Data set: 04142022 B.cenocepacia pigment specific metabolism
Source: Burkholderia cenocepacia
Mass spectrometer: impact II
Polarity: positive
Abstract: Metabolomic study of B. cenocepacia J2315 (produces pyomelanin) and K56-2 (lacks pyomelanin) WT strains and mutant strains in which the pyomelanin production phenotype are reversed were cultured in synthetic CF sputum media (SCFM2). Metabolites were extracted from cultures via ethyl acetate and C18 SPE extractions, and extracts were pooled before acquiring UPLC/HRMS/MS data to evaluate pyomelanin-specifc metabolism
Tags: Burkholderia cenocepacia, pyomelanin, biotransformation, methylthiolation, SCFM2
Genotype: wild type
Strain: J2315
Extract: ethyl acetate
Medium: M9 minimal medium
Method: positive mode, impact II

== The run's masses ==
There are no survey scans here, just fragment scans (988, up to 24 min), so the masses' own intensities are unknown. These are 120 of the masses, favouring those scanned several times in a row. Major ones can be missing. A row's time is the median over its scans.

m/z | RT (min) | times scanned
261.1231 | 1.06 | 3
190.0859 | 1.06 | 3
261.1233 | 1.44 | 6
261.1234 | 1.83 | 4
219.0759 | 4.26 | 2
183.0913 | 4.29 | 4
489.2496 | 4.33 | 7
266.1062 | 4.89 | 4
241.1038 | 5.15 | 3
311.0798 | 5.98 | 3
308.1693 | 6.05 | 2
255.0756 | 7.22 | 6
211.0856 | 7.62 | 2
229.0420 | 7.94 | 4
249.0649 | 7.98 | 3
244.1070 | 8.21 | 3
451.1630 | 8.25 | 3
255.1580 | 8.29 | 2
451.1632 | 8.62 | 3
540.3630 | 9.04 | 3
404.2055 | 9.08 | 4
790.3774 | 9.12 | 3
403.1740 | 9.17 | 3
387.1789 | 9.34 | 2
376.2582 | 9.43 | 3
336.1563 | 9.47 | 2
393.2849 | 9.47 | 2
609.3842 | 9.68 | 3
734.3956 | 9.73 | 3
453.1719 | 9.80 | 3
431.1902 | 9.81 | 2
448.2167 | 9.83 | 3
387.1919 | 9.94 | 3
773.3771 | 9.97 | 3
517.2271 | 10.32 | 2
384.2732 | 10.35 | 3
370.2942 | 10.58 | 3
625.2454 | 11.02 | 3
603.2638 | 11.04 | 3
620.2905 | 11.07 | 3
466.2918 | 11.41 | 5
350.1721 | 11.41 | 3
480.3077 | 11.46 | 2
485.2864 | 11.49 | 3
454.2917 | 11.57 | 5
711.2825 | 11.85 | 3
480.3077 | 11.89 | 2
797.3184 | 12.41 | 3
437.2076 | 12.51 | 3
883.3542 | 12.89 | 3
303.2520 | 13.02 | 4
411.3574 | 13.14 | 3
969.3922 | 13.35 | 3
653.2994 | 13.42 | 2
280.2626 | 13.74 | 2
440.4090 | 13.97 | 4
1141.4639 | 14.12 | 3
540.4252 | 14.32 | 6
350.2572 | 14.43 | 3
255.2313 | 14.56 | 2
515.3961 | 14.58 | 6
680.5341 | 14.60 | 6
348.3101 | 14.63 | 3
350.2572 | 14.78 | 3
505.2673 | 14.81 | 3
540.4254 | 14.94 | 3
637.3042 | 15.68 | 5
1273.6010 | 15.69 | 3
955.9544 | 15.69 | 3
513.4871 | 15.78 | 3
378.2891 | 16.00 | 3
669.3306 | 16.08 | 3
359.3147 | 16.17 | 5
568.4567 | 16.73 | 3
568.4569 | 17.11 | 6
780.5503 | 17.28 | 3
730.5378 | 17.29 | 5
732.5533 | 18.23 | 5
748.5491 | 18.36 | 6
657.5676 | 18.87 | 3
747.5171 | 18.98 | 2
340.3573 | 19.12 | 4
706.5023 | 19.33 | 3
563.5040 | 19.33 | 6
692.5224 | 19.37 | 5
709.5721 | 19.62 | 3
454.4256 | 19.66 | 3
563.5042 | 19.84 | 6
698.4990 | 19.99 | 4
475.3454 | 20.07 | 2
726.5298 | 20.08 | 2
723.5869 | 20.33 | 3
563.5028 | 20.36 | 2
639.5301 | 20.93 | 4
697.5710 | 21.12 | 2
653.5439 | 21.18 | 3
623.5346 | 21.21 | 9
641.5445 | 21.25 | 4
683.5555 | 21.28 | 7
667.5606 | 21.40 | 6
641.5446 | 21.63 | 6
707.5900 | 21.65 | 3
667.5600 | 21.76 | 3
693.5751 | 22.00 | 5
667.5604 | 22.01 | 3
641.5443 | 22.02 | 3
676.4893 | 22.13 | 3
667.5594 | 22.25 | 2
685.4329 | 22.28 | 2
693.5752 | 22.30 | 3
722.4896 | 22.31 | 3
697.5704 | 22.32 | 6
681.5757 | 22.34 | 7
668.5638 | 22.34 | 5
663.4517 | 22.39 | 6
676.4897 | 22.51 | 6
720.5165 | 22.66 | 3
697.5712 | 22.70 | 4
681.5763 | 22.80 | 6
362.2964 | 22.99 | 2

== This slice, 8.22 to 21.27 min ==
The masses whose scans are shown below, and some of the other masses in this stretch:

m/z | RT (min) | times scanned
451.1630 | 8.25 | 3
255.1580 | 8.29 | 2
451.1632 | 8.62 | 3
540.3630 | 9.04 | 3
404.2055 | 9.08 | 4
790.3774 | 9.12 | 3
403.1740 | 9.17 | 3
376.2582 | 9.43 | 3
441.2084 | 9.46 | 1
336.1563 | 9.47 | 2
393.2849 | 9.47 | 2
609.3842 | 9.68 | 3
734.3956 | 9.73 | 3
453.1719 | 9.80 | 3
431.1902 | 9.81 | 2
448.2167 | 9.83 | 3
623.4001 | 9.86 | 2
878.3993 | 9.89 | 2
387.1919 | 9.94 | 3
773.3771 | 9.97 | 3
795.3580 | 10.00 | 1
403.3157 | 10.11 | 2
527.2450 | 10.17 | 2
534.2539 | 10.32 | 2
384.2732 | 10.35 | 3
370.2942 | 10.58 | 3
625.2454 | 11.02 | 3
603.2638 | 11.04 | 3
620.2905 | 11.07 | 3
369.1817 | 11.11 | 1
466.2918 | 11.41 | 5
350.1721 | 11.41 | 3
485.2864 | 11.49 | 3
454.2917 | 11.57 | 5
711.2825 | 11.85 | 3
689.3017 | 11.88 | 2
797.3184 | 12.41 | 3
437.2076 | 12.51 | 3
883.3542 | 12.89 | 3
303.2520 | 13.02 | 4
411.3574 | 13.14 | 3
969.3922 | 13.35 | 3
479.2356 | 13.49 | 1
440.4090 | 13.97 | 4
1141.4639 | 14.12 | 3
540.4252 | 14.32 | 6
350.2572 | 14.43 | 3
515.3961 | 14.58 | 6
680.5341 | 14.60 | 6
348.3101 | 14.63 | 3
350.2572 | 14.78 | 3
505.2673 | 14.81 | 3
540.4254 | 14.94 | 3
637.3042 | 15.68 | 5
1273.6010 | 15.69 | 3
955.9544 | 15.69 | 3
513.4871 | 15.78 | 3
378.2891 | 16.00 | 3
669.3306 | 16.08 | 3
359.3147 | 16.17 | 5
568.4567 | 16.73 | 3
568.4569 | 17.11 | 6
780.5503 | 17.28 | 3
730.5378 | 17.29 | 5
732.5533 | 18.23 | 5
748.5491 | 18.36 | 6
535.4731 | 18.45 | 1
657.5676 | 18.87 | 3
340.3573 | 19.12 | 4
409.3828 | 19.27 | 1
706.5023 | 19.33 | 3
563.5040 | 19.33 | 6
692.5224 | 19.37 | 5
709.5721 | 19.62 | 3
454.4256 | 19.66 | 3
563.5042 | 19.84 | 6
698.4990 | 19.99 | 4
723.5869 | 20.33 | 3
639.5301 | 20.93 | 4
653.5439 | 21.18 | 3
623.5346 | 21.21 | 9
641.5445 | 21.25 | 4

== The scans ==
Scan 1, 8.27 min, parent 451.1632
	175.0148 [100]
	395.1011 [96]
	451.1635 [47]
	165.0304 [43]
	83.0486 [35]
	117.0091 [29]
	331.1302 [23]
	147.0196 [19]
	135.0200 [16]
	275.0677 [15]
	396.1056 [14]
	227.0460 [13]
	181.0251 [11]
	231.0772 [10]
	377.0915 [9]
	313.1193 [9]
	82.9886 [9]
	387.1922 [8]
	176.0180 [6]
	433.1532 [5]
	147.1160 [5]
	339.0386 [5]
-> Tentative composition C19H33O8P2+.
Annotated peaks:
- 451.1635 C19H33O8P2+ (precursor)
- 433.1532 C19H31O7P2+ loss of H2O
- 395.1011 C15H25O8P2+ loss of C4H8
- 377.0915 C15H23O7P2+ loss of C4H10O
- 339.0386 C11H17O8P2+
- 313.1193 C15H22O5P+
- 231.0772 C10H16O4P+
- 227.0460 C10H12O4P+
- 181.0251 C5H10O5P+
- 175.0148 C6H8O4P+
- 165.0304 C5H10O4P+
- 147.1160 C11H15+
- 147.0196 C5H8O3P+
- 135.0200 C4H8O3P+
- 83.0486 C5H7O+
- 82.9886 H4O3P+

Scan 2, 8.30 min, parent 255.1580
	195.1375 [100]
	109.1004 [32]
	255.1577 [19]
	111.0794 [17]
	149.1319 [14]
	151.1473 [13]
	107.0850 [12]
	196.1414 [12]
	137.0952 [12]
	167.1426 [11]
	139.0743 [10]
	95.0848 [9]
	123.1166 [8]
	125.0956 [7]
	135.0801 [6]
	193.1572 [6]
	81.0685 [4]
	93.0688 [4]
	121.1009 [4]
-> The ion is C14H23O4+.
Annotated peaks:
- 255.1577 C14H23O4+ (precursor)
- 195.1375 C12H19O2+ loss of C2H4O2
- 193.1572 C13H21O+ loss of CH2O3
- 167.1426 C11H19O+ loss of C3H4O3
- 151.1473 C11H19+
- 149.1319 C11H17+
- 139.0743 C8H11O2+
- 137.0952 C9H13O+
- 135.0801 C9H11O+
- 125.0956 C8H13O+
- 123.1166 C9H15+
- 111.0794 C7H11O+
- 109.1004 C8H13+
- 107.0850 C8H11+
- 95.0848 C7H11+
- 93.0688 C7H9+
- 81.0685 C6H9+

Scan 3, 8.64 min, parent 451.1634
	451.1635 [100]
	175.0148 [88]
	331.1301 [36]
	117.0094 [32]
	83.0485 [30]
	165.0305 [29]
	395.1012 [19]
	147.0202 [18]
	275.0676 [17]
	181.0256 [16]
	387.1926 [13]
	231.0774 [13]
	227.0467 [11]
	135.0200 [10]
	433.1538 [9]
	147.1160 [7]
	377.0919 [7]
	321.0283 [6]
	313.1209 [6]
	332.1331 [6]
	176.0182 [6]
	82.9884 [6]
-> Tentative composition C19H33O8P2+.
Annotated peaks:
- 451.1635 C19H33O8P2+ (precursor)
- 433.1538 C19H31O7P2+ loss of H2O
- 395.1012 C15H25O8P2+ loss of C4H8
- 377.0919 C15H23O7P2+ loss of C4H10O
- 321.0283 C11H15O7P2+
- 313.1209 C15H22O5P+
- 231.0774 C10H16O4P+
- 181.0256 C5H10O5P+
- 175.0148 C6H8O4P+
- 165.0305 C5H10O4P+
- 147.1160 C11H15+
- 147.0202 C5H8O3P+
- 135.0200 C4H8O3P+
- 83.0485 C5H7O+
- 82.9884 H4O3P+

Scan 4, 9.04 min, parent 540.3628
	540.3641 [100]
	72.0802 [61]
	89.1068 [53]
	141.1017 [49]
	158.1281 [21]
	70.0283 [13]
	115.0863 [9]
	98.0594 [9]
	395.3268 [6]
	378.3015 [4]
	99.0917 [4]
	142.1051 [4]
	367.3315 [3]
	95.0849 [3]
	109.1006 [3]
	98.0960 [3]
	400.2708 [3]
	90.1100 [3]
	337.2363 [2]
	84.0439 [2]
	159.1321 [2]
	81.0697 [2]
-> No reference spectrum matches. Formula candidates: C28H50N3O7+, score 0.19. Small ions: 115.0863 C5H11N2O+, 99.0917 C5H11N2+, 95.0849 C7H11+, 89.1068 C4H13N2+, 72.0802 C4H10N+, 70.0283 C3H4NO+.

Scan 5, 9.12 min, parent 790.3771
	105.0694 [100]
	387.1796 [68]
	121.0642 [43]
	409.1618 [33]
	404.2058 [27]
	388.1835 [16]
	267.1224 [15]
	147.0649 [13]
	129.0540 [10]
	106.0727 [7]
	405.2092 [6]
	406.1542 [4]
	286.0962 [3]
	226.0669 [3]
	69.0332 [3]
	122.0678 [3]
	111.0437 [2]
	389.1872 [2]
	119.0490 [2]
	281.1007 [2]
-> Ion C44H56NO12+, likely [2M+NH4]+ of C22H26O6; structure open. Another ion of the same compound would help confirm this.
Annotated peaks:
- 409.1618 C24H25O6+
- 404.2058 C22H30NO6+
- 387.1796 C22H27O6+
- 267.1224 C14H19O5+
- 147.0649 C6H11O4+
- 129.0540 C6H9O3+
- 121.0642 C8H9O+
- 105.0694 C8H9+

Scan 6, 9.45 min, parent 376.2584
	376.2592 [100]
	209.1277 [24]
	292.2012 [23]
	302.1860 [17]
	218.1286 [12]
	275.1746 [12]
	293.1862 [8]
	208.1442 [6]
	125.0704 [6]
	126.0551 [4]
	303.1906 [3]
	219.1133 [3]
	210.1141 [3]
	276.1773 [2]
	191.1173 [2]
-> [M+H]+ of C21H33N3O3, probably CC(C)(C)C(=O)Nc1cc(NC(=O)C(C)(C)C)cc(NC(=O)C(C)(C)C)c1. Class: Benzene and substituted derivatives.
Annotated peaks:
- 376.2592 C21H34N3O3+ (precursor)
- 302.1860 C17H24N3O2+ loss of C4H10O
- 293.1862 C16H25N2O3+ loss of C5H9N
- 292.2012 C16H26N3O2+ (*Nc1cc(NC(=O)C(C)(C)C)cc(NC(=O)C(C)(C)C)c1)
- 275.1746 C16H23N2O2+ (*c1cc(NC(=O)C(C)(C)C)cc(NC(=O)C(C)(C)C)c1)
- 219.1133 C12H15N2O2+
- 218.1286 C12H16N3O+
- 209.1277 C11H17N2O2+
- 208.1442 C11H18N3O+
- 191.1173 C11H15N2O+
- 126.0551 C6H8NO2+
- 125.0704 C6H9N2O+
Structure candidates for C21H33N3O3 [M+H]+, most likely first:
- 0.71 CC(C)(C)C(=O)Nc1cc(NC(=O)C(C)(C)C)cc(NC(=O)C(C)(C)C)c1
- 0.29 other

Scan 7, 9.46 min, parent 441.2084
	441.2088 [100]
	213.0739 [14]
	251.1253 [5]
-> Ion C20H34NaO9+, likely [M+Na]+ of C20H34O9; structure open.

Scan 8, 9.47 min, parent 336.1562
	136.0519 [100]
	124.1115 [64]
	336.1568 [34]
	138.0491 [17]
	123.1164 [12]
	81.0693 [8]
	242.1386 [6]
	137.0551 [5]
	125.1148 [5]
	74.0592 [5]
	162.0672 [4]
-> Tentative composition C15H27ClNO5+.
Annotated peaks:
- 336.1568 C15H27ClNO5+ (precursor)
- 242.1386 C12H20NO4+ loss of C3H7ClO
- 136.0519 C5H11ClNO+
- 124.1115 C8H14N+
- 123.1164 C9H15+
- 81.0693 C6H9+
- 74.0592 C3H8NO+
Structure candidates for C15H26ClNO5 [M+H]+, most likely first:
- 0.15 CC1(C)CC(OC(=O)CCC(=O)O)CC(C)(C)N1OCCCl (in silico)
- 0.85 other

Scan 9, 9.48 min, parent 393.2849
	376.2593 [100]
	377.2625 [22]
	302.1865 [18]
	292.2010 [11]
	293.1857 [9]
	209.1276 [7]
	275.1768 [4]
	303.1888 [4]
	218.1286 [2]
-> Elutes with scan 6, and together they fit one molecule, C21H33N3O3, as [M+H]+ there and [M+NH4]+ here. Tentatively CC(C)(C)C(=O)Nc1cc(NC(=O)C(C)(C)C)cc(NC(=O)C(C)(C)C)c1 (C21H33N3O3, [M+NH4]+). Class: Benzene and substituted derivatives.
Annotated peaks:
- 376.2593 C21H34N3O3+ loss of NH3
- 302.1865 C19H26O3+•
- 293.1857 C16H25N2O3+
- 292.2010 C16H26N3O2+
- 209.1276 C11H17N2O2+
Structure candidates for C21H33N3O3 [M+NH4]+, most likely first:
- 0.67 CC(C)(C)C(=O)Nc1cc(NC(=O)C(C)(C)C)cc(NC(=O)C(C)(C)C)c1
- 0.05 N-[3,5-bis(2-methylbutanoylamino)phenyl]-2-methylbutanamide, CCC(C)C(=O)Nc1cc(NC(=O)C(C)CC)cc(NC(=O)C(C)CC)c1
- 0.28 other

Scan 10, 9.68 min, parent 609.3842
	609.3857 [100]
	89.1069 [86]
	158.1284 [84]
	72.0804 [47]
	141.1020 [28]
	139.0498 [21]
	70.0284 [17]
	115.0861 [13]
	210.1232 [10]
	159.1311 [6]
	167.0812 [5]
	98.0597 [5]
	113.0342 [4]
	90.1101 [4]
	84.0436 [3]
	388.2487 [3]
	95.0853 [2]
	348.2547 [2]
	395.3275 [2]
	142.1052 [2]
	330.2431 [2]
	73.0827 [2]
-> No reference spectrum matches. No formula scored well. Small ions: 115.0861 C5H11N2O+, 89.1069 C4H13N2+, 72.0804 C4H10N+, 70.0284 C3H4NO+.

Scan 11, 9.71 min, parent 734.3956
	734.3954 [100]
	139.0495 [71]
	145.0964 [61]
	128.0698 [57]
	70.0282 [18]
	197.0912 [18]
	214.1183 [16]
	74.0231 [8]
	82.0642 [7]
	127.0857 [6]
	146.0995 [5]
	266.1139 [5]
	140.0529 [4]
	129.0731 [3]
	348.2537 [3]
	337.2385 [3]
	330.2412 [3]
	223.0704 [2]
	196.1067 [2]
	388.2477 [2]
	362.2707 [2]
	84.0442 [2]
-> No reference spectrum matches. No formula scored well. Small ions: 145.0964 C6H13N2O2+, 74.0231 C2H4NO2+, 70.0282 C3H4NO+.

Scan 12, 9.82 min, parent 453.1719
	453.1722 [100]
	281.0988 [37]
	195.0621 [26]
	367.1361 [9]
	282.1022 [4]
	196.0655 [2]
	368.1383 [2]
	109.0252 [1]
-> Tentatively CC1CC(=O)OC(C)CC(=O)OC(C)CC(=O)OC(C)CC(=O)OC(C)CC(=O)O1 (C20H30O10, [M+Na]+). Class: Carboxylic acids and derivatives.
Annotated peaks:
- 453.1722 C20H30NaO10+ (precursor)
- 281.0988 C12H18NaO6+
- 195.0621 C8H12NaO4+
Structure candidates for C20H30O10 [M+Na]+, most likely first:
- 0.51 CC1CC(=O)OC(C)CC(=O)OC(C)CC(=O)OC(C)CC(=O)OC(C)CC(=O)O1
- 0.04 CCC1OC(=O)C(CC)OC(=O)C(CC)OC(=O)C(CC)OC(=O)C(CC)OC1=O
- 0.45 other

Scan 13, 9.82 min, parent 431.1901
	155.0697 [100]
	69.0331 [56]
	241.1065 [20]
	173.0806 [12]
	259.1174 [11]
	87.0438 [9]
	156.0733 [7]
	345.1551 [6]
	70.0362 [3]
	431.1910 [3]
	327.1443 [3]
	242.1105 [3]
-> Appears at about the same time as scan 12, and the two masses fit one molecule, C20H30O10, as [M+Na]+ there and [M+H]+ here. Tentatively CC1CC(=O)OC(C)CC(=O)OC(C)CC(=O)OC(C)CC(=O)OC(C)CC(=O)O1 (C20H30O10, [M+H]+). Class: Carboxylic acids and derivatives.
Annotated peaks:
- 431.1910 C20H31O10+ (precursor)
- 345.1551 C16H25O8+ loss of C4H6O2
- 259.1174 C12H19O6+
- 241.1065 C12H17O5+
- 173.0806 C8H13O4+
- 155.0697 C8H11O3+
- 87.0438 C4H7O2+
- 69.0331 C4H5O+
Structure candidates for C20H30O10 [M+H]+, most likely first:
- 0.56 CC1CC(=O)OC(C)CC(=O)OC(C)CC(=O)OC(C)CC(=O)OC(C)CC(=O)O1
- 0.44 other

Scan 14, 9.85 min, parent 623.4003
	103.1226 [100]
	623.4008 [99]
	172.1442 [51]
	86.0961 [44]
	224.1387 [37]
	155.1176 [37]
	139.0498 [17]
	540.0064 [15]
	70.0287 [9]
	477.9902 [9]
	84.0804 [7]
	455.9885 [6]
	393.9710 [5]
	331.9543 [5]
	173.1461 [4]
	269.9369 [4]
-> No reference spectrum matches. No formula scored well. Small ions: 103.1226 C5H15N2+, 86.0961 C5H12N+, 84.0804 C5H10N+, 70.0287 C3H4NO+.

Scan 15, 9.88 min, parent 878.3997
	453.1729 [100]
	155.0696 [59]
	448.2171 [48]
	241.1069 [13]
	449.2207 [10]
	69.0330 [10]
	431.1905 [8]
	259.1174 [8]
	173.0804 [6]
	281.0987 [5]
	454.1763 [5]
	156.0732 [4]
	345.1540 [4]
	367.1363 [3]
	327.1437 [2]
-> Ion C40H64NO20+, likely [2M+NH4]+ of C20H30O10; structure open. Class: Carboxylic acids and derivatives. Another ion of the same compound would help confirm this.
Annotated peaks:
- 453.1729 C22H29O10+
- 448.2171 C20H34NO10+
- 431.1905 C20H31O10+
- 259.1174 C12H19O6+
- 241.1069 C12H17O5+
- 173.0804 C8H13O4+
- 155.0696 C8H11O3+
- 69.0330 C4H5O+

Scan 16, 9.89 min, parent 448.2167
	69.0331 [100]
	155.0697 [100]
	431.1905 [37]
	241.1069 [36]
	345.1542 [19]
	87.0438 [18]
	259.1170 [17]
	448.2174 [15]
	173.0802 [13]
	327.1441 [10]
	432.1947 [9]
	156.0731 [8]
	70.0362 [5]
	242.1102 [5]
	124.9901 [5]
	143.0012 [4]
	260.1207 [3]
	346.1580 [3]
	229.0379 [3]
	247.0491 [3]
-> Comes out with scan 12, and together they fit one molecule, C20H30O10, as [M+Na]+ there and [M+NH4]+ here. Tentatively CC1CC(=O)OC(C)CC(=O)OC(C)CC(=O)OC(C)CC(=O)OC(C)CC(=O)O1 (C20H30O10, [M+NH4]+). Class: Carboxylic acids and derivatives.
Annotated peaks:
- 448.2174 C20H34NO10+ (precursor)
- 431.1905 C20H31O10+ loss of NH3
- 345.1542 C16H25O8+
- 327.1441 C16H23O7+
- 259.1170 C12H19O6+
- 241.1069 C12H17O5+
- 173.0802 C8H13O4+
- 155.0697 C8H11O3+
- 87.0438 C4H7O2+
- 69.0331 C4H5O+
Structure candidates for C20H30O10 [M+NH4]+, most likely first:
- 0.52 CC1CC(=O)OC(C)CC(=O)OC(C)CC(=O)OC(C)CC(=O)OC(C)CC(=O)O1
- 0.48 other

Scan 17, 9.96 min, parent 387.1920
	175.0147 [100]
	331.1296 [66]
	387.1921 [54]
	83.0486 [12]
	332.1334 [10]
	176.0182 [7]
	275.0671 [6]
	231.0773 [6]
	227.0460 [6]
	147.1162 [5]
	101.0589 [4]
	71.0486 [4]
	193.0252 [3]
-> Tentative composition C21H27N2O5+.

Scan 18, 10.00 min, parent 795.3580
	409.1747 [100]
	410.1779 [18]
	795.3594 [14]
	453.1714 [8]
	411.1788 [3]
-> Tentative composition C42H52N4NaO10+.

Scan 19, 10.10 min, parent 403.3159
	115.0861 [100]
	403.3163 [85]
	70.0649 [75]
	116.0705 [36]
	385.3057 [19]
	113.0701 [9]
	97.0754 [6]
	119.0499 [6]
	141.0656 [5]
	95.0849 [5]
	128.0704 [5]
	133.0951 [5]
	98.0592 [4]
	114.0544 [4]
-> Ion C21H43N2O5+, likely [M+H]+ of C21H42N2O5; structure open. Class: Carboxylic acids and derivatives.
Annotated peaks:
- 403.3163 C21H43N2O5+ (precursor)
- 385.3057 C21H41N2O4+ loss of H2O
- 141.0656 C6H9N2O2+
- 128.0704 C6H10NO2+
- 119.0499 C8H7O+
- 116.0705 C5H10NO2+
- 115.0861 C5H11N2O+
- 113.0701 C5H9N2O+
- 97.0754 C5H9N2+
- 95.0849 C7H11+
- 70.0649 C4H8N+
Structure candidates for C21H42N2O5 [M+H]+, most likely first:
- 0.13 CCCCCCCCCCCCCC(O)C(O)C(=O)NC(CCCN)C(=O)O (in silico)
- 0.07 NCCCC(NC(=O)CC(O)CCCCCCCCCCCCCO)C(=O)O (in silico)
- 0.80 other

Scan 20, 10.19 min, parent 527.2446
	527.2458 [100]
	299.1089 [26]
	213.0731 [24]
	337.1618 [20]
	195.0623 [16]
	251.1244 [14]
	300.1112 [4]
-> Ion C24H40NaO11+, likely [M+Na]+ of C24H40O11; structure open.
Annotated peaks:
- 527.2458 C24H40NaO11+ (precursor)
- 299.1089 C12H20NaO7+
- 251.1244 C12H20NaO4+
- 213.0731 C8H14NaO5+
- 195.0623 C8H12NaO4+

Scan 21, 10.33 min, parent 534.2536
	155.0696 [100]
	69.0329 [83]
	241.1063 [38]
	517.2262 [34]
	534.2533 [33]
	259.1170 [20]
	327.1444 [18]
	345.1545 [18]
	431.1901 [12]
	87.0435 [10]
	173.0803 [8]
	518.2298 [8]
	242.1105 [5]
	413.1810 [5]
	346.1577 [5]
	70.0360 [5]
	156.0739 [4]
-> Tentatively CC1CC(=O)OC(C)CC(=O)OC(C)CC(=O)OC(C)CC(=O)OC(C)CC(=O)OC(C)CC(=O)O1 (C24H36O12, [M+NH4]+).
Annotated peaks:
- 534.2533 C24H40NO12+ (precursor)
- 517.2262 C24H37O12+ loss of NH3
- 431.1901 C20H31O10+
- 413.1810 C20H29O9+
- 345.1545 C16H25O8+
- 327.1444 C16H23O7+
- 259.1170 C12H19O6+
- 241.1063 C12H17O5+
- 173.0803 C8H13O4+
- 155.0696 C8H11O3+
- 87.0435 C4H7O2+
- 69.0329 C4H5O+
Structure candidates for C24H36O12 [M+NH4]+, most likely first:
- 0.53 CC1CC(=O)OC(C)CC(=O)OC(C)CC(=O)OC(C)CC(=O)OC(C)CC(=O)OC(C)CC(=O)O1
- 0.47 other

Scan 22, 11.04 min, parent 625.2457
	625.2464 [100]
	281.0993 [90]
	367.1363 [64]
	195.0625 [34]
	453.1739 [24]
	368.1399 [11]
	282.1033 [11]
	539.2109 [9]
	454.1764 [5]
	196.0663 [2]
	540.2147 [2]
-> Tentatively CC1CC(=O)OC(C)CC(=O)OC(C)CC(=O)OC(C)CC(=O)OC(C)CC(=O)OC(C)CC(=O)OC(C)CC(=O)O1 (C28H42O14, [M+Na]+). Class: Carboxylic acids and derivatives.
Annotated peaks:
- 625.2464 C28H42NaO14+ (precursor)
- 195.0625 C8H12NaO4+
Structure candidates for C28H42O14 [M+Na]+, most likely first:
- 0.59 CC1CC(=O)OC(C)CC(=O)OC(C)CC(=O)OC(C)CC(=O)OC(C)CC(=O)OC(C)CC(=O)OC(C)CC(=O)O1
- 0.06 CCC1OC(=O)C(CC)OC(=O)C(CC)OC(=O)C(CC)OC(=O)C(CC)OC(=O)C(CC)OC(=O)C(CC)OC1=O
- 0.35 other

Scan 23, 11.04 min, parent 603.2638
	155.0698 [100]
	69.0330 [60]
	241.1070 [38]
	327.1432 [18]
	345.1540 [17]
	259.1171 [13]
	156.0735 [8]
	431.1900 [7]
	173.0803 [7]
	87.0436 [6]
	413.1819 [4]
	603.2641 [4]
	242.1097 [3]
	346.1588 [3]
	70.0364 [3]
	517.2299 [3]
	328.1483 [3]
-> Appears at about the same time as scan 22, and the two masses fit one molecule, C28H42O14, as [M+Na]+ there and [M+H]+ here. The ion is then C28H43O14+.
Annotated peaks:
- 603.2641 C28H43O14+ (precursor)
- 431.1900 C20H31O10+
- 413.1819 C20H29O9+
- 345.1540 C16H25O8+
- 327.1432 C16H23O7+
- 259.1171 C12H19O6+
- 241.1070 C12H17O5+
- 173.0803 C8H13O4+
- 155.0698 C8H11O3+
- 87.0436 C4H7O2+
- 69.0330 C4H5O+
Structure candidates, most likely first:
- 0.49 CC1CC(=O)OC(C)CC(=O)OC(C)CC(=O)OC(C)CC(=O)OC(C)CC(=O)OC(C)CC(=O)OC(C)CC(=O)O1 as [M+H]+
- 0.12 CC(O)CC(=O)OC(C)CC(=O)OC(C)CC(=O)OC(C)CC(=O)OC(C)CC(=O)OC(C)CC(=O)OC(C)CC(=O)O as [M+H-H2O]+
- 0.39 other

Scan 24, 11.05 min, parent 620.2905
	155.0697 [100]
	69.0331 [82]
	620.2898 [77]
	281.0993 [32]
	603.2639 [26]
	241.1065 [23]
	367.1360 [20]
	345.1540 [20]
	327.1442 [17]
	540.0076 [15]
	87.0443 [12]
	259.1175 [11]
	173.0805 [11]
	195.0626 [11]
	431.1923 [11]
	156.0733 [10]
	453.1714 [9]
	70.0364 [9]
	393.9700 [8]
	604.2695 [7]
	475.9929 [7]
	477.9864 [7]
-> Comes out with scan 22, and together they fit one molecule, C28H42O14, as [M+Na]+ there and [M+NH4]+ here. Tentatively CC1CC(=O)OC(C)CC(=O)OC(C)CC(=O)OC(C)CC(=O)OC(C)CC(=O)OC(C)CC(=O)OC(C)CC(=O)O1 (C28H42O14, [M+NH4]+).
Annotated peaks:
- 620.2898 C28H46NO14+ (precursor)
- 603.2639 C28H43O14+ loss of NH3
- 431.1923 C20H31O10+
- 367.1360 C18H23O8+
- 345.1540 C16H25O8+
- 327.1442 C16H23O7+
- 281.0993 C14H17O6+
- 259.1175 C12H19O6+
- 241.1065 C12H17O5+
- 173.0805 C8H13O4+
- 155.0697 C8H11O3+
- 87.0443 C4H7O2+
- 69.0331 C4H5O+
Structure candidates for C28H42O14 [M+NH4]+, most likely first:
- 0.64 CC1CC(=O)OC(C)CC(=O)OC(C)CC(=O)OC(C)CC(=O)OC(C)CC(=O)OC(C)CC(=O)OC(C)CC(=O)O1
- 0.36 other

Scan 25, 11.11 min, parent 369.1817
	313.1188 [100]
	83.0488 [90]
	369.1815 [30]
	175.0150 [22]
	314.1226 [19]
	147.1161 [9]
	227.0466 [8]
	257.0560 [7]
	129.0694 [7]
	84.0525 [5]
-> Tentative composition C19H30O5P+.
Annotated peaks:
- 369.1815 C19H30O5P+ (precursor)
- 313.1188 C15H22O5P+ loss of C4H8
- 257.0560 C11H14O5P+
- 227.0466 C10H12O4P+
- 175.0150 C6H8O4P+
- 147.1161 C11H15+
- 129.0694 C10H9+
- 83.0488 C5H7O+
Structure candidates for C19H29O5P [M+H]+, most likely first:
- 0.14 CC(C)(C)c1ccc(OP2(=O)OCC3(COC3)CO2)c(C(C)(C)C)c1 (in silico)
- 0.86 other

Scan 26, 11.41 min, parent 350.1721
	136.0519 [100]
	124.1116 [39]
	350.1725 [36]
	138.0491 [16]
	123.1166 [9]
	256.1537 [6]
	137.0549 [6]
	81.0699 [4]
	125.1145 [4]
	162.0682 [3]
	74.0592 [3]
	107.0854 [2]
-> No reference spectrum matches. No formula scored well. Small ions: 124.1116 C8H14N+, 123.1166 C9H15+.

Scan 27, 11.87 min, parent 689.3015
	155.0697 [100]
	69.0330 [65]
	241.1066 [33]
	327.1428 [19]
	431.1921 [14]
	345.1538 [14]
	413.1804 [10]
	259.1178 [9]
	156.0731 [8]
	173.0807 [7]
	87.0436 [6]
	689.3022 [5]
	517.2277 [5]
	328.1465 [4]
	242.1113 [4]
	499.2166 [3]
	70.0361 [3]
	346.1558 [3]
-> Tentatively CC1CC(=O)OC(C)CC(=O)OC(C)CC(=O)OC(C)CC(=O)OC(C)CC(=O)OC(C)CC(=O)OC(C)CC(=O)OC(C)CC(=O)O1 (C32H48O16, [M+H]+).
Annotated peaks:
- 689.3022 C32H49O16+ (precursor)
- 517.2277 C24H37O12+
- 431.1921 C20H31O10+
- 413.1804 C20H29O9+
- 345.1538 C16H25O8+
- 327.1428 C16H23O7+
- 259.1178 C12H19O6+
- 241.1066 C12H17O5+
- 173.0807 C8H13O4+
- 155.0697 C8H11O3+
- 87.0436 C4H7O2+
- 69.0330 C4H5O+
Structure candidates for C32H48O16 [M+H]+, most likely first:
- 0.64 CC1CC(=O)OC(C)CC(=O)OC(C)CC(=O)OC(C)CC(=O)OC(C)CC(=O)OC(C)CC(=O)OC(C)CC(=O)OC(C)CC(=O)O1
- 0.36 other

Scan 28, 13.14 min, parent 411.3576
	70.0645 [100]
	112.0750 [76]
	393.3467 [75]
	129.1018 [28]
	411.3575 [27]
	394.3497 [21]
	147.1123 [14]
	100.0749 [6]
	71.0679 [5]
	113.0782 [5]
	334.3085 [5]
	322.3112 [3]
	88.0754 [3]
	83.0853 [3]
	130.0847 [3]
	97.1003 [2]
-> Ion C24H47N2O3+, likely [M+H]+ of C24H46N2O3; structure open.
Annotated peaks:
- 411.3575 C24H47N2O3+ (precursor)
- 393.3467 C24H45N2O2+ loss of H2O
- 334.3085 C22H40NO+ loss of C2H7NO2
- 147.1123 C6H15N2O2+
- 129.1018 C6H13N2O+
- 112.0750 C6H10NO+
- 100.0749 C5H10NO+
- 70.0645 C4H8N+

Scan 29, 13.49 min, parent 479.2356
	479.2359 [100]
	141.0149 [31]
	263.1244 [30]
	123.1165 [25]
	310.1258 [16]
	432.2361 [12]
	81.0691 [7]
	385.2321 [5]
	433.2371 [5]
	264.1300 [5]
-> Ion C22H36N2NaO8+, likely [M+Na]+ of C22H36N2O8; structure open. Class: Prenol lipids.
Annotated peaks:
- 479.2359 C22H36N2NaO8+ (precursor)
- 123.1165 C9H15+
- 81.0691 C6H9+

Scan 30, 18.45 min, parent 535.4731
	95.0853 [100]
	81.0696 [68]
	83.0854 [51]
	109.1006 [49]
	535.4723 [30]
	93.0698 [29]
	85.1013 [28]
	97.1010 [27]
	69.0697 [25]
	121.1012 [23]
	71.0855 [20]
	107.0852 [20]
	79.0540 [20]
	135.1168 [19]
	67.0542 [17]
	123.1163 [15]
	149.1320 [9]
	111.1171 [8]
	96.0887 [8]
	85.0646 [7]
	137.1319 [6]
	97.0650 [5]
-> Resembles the [M+H-H2O]+ spectrum of DG 34:1 (m/z 577.5190); the precursor differs by -C3H6. Ion formula C34H63O4+. The formula is firmer than the structure.
Annotated peaks:
- 535.4723 C34H63O4+ (precursor)
- 149.1320 C11H17+
- 137.1319 C10H17+
- 135.1168 C10H15+
- 123.1163 C9H15+
- 121.1012 C9H13+
- 111.1171 C8H15+
- 109.1006 C8H13+
- 107.0852 C8H11+
- 97.1010 C7H13+
- 95.0853 C7H11+
- 93.0698 C7H9+
- 85.1013 C6H13+
- 85.0646 C5H9O+
- 83.0854 C6H11+
- 81.0696 C6H9+
- 79.0540 C6H7+
- 71.0855 C5H11+
- 69.0697 C5H9+
- 67.0542 C5H7+

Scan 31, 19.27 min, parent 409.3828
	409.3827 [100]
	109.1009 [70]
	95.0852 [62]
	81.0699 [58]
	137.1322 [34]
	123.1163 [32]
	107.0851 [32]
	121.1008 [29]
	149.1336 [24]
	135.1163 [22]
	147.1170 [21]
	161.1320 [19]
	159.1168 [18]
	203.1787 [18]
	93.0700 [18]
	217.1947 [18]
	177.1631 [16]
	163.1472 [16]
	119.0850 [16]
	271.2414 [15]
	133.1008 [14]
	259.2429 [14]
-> The ion is C30H49+.
Annotated peaks:
- 409.3827 C30H49+ (precursor)
- 271.2414 C20H31+
- 259.2429 C19H31+
- 217.1947 C16H25+
- 203.1787 C15H23+
- 177.1631 C13H21+
- 163.1472 C12H19+
- 161.1320 C12H17+
- 159.1168 C12H15+
- 147.1170 C11H15+
- 137.1322 C10H17+
- 135.1163 C10H15+
- 133.1008 C10H13+
- 123.1163 C9H15+
- 121.1008 C9H13+
- 119.0850 C9H11+
- 109.1009 C8H13+
- 107.0851 C8H11+
- 95.0852 C7H11+
- 93.0700 C7H9+
- 81.0699 C6H9+

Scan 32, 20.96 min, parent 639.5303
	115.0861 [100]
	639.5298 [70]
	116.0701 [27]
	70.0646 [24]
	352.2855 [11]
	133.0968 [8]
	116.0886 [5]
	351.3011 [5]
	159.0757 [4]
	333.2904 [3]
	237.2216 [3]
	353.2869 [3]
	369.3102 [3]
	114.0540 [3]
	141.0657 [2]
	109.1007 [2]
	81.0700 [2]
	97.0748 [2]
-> Ion C37H71N2O6+, likely [M+H]+ of C37H70N2O6; structure open. Class: Carboxylic acids and derivatives.
Annotated peaks:
- 639.5298 C37H71N2O6+ (precursor)
- 352.2855 C21H38NO3+
- 159.0757 C6H11N2O3+
- 133.0968 C5H13N2O2+
- 116.0701 C5H10NO2+
- 115.0861 C5H11N2O+
- 70.0646 C4H8N+

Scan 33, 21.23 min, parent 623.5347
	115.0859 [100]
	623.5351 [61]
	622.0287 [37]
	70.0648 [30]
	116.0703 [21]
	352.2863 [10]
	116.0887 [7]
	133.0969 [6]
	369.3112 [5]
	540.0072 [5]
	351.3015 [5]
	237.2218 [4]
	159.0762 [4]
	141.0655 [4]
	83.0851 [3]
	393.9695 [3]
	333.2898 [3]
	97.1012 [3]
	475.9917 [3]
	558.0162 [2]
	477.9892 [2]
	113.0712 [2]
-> Ion C37H71N2O5+, likely [M+H]+ of C37H70N2O5; structure open.
Annotated peaks:
- 623.5351 C37H71N2O5+ (precursor)
- 369.3112 C21H41N2O3+
- 351.3015 C21H39N2O2+
- 237.2218 C16H29O+
- 133.0969 C5H13N2O2+
- 116.0703 C5H10NO2+
- 115.0859 C5H11N2O+
- 70.0648 C4H8N+
Structure candidates for C37H70N2O5 [M+H]+, most likely first:
- 0.12 CCCCCCC=CCCCCCCCC(=O)OC(CCCCCCCCCCCCC)CC(=O)NC(CCCN)C(=O)O (in silico)
- 0.10 CCCCCCC=CCCCCCCCC(=O)OC(CCCCCCCC)CCCCCCC(=O)NC(CCCN)C(=O)O
- 0.03 CCCCCCC=CCCCCCCCC(=O)OC(CCCCCCC)CCCCCCCC(=O)NC(CCCN)C(=O)O (in silico)
- 0.75 other

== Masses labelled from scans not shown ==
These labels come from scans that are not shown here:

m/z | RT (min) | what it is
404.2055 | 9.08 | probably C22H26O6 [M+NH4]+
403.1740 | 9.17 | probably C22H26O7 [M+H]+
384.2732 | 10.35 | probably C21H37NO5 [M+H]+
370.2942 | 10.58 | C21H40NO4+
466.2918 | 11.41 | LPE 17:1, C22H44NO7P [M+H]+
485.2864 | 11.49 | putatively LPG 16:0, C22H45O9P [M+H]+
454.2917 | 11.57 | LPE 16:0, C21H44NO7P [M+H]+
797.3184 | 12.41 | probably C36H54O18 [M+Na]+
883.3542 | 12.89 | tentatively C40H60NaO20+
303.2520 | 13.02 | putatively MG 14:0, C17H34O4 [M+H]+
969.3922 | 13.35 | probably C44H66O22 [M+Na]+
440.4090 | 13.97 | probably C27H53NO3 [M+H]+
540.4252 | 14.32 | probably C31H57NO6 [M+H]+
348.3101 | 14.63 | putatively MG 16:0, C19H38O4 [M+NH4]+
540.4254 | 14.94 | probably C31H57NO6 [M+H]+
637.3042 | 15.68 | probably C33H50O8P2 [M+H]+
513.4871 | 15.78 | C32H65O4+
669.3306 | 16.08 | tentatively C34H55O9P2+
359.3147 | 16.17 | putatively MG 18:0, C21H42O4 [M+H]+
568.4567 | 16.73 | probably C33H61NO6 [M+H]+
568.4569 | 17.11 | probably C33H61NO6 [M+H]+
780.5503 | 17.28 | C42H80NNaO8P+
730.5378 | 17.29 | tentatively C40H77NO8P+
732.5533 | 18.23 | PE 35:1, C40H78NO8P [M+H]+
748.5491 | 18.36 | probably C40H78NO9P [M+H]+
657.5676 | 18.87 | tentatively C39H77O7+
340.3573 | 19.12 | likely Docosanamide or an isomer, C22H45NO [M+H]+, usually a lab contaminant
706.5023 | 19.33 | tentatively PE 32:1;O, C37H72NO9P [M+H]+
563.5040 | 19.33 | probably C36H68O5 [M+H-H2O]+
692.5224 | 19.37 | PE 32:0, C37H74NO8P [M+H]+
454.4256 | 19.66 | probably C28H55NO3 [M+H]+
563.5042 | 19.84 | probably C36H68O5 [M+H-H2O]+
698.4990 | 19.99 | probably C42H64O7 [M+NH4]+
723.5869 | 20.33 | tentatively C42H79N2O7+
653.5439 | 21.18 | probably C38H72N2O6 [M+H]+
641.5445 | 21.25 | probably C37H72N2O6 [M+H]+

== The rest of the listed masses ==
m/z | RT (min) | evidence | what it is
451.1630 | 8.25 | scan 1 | tentatively C19H33O8P2+
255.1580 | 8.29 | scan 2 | C14H23O4+
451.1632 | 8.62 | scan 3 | tentatively C19H33O8P2+
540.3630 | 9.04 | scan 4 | unknown
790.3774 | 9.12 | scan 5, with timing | probably [2M+NH4]+ of the molecule that gives 404.2055 (C22H26O6)
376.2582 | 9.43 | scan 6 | likely CC(C)(C)C(=O)Nc1cc(NC(=O)C(C)(C)C)cc(NC(=O)C(C)(C)C)c1, C21H33N3O3 [M+H]+, usually a lab contaminant
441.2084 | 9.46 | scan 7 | probably C20H34O9 [M+Na]+
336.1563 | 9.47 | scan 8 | tentatively C15H27ClNO5+
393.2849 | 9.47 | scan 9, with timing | probably [M+NH4]+ of the molecule that gives 376.2582 (C21H33N3O3), usually a lab contaminant
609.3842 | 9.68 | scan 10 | unknown
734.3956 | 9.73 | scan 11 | unknown
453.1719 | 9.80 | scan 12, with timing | probably [M+Na]+ of the molecule that gives 431.1902 (C20H30O10), usually a lab contaminant
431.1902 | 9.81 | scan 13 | tentatively CC1CC(=O)OC(C)CC(=O)OC(C)CC(=O)OC(C)CC(=O)OC(C)CC(=O)O1, C20H30O10 [M+H]+, usually a lab contaminant
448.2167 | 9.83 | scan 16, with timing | probably [M+NH4]+ of the molecule that gives 431.1902 (C20H30O10), usually a lab contaminant
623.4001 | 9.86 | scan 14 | unknown
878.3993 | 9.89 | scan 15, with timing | probably [2M+NH4]+ of the molecule that gives 431.1902 (C20H30O10), usually a lab contaminant
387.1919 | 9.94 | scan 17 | tentatively C21H27N2O5+
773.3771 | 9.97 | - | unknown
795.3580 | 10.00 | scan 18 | tentatively C42H52N4NaO10+
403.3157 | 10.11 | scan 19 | probably C21H42N2O5 [M+H]+
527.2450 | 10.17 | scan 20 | probably C24H40O11 [M+Na]+
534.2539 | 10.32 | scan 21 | tentatively CC1CC(=O)OC(C)CC(=O)OC(C)CC(=O)OC(C)CC(=O)OC(C)CC(=O)OC(C)CC(=O)O1, C24H36O12 [M+NH4]+, usually a lab contaminant
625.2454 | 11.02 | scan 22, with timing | probably [M+Na]+ of the molecule that gives 620.2905 (C28H42O14), usually a lab contaminant
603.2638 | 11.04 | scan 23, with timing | probably [M+H]+ of the molecule that gives 620.2905 (C28H42O14), usually a lab contaminant
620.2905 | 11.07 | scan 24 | tentatively CC1CC(=O)OC(C)CC(=O)OC(C)CC(=O)OC(C)CC(=O)OC(C)CC(=O)OC(C)CC(=O)OC(C)CC(=O)O1, C28H42O14 [M+NH4]+, usually a lab contaminant
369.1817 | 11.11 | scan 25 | tentatively C19H30O5P+
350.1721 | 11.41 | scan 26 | unknown
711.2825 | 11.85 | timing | probably [M+Na]+ of the molecule that gives 689.3017 (C32H48O16), usually a lab contaminant
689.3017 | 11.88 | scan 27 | tentatively CC1CC(=O)OC(C)CC(=O)OC(C)CC(=O)OC(C)CC(=O)OC(C)CC(=O)OC(C)CC(=O)OC(C)CC(=O)OC(C)CC(=O)O1, C32H48O16 [M+H]+, usually a lab contaminant
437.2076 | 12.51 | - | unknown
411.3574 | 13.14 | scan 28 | probably C24H46N2O3 [M+H]+
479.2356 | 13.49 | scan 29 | probably C22H36N2O8 [M+Na]+
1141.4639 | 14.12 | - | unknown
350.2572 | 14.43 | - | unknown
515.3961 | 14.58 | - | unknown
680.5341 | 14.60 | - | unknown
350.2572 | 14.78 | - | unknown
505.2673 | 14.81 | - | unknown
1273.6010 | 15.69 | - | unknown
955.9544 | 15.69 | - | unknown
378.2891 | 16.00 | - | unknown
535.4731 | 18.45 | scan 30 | C34H63O4+
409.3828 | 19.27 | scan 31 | C30H49+
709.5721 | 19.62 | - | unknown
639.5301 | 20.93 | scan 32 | probably C37H70N2O6 [M+H]+
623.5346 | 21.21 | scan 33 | probably C37H70N2O5 [M+H]+

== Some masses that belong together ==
- At 9.08 min, 2 masses probably come from one molecule, C22H26O6: 404.2055 [M+NH4]+ and 790.3774 [2M+NH4]+.
- At 9.43 min, 2 masses probably come from one molecule, likely CC(C)(C)C(=O)Nc1cc(NC(=O)C(C)(C)C)cc(NC(=O)C(C)(C)C)c1 (C21H33N3O3), usually a lab contaminant: 376.2582 [M+H]+ and 393.2849 [M+NH4]+.
- At 9.81 min, 4 masses probably come from one molecule, tentatively CC1CC(=O)OC(C)CC(=O)OC(C)CC(=O)OC(C)CC(=O)OC(C)CC(=O)O1 (C20H30O10), usually a lab contaminant: 431.1902 [M+H]+, 453.1719 [M+Na]+, 448.2167 [M+NH4]+ and 878.3993 [2M+NH4]+.
- At 11.07 min, 3 masses probably come from one molecule, tentatively CC1CC(=O)OC(C)CC(=O)OC(C)CC(=O)OC(C)CC(=O)OC(C)CC(=O)OC(C)CC(=O)OC(C)CC(=O)O1 (C28H42O14), usually a lab contaminant: 620.2905 [M+NH4]+, 603.2638 [M+H]+ and 625.2454 [M+Na]+.
- At 11.88 min, 2 masses probably come from one molecule, tentatively CC1CC(=O)OC(C)CC(=O)OC(C)CC(=O)OC(C)CC(=O)OC(C)CC(=O)OC(C)CC(=O)OC(C)CC(=O)OC(C)CC(=O)O1 (C32H48O16), usually a lab contaminant: 689.3017 [M+H]+ and 711.2825 [M+Na]+.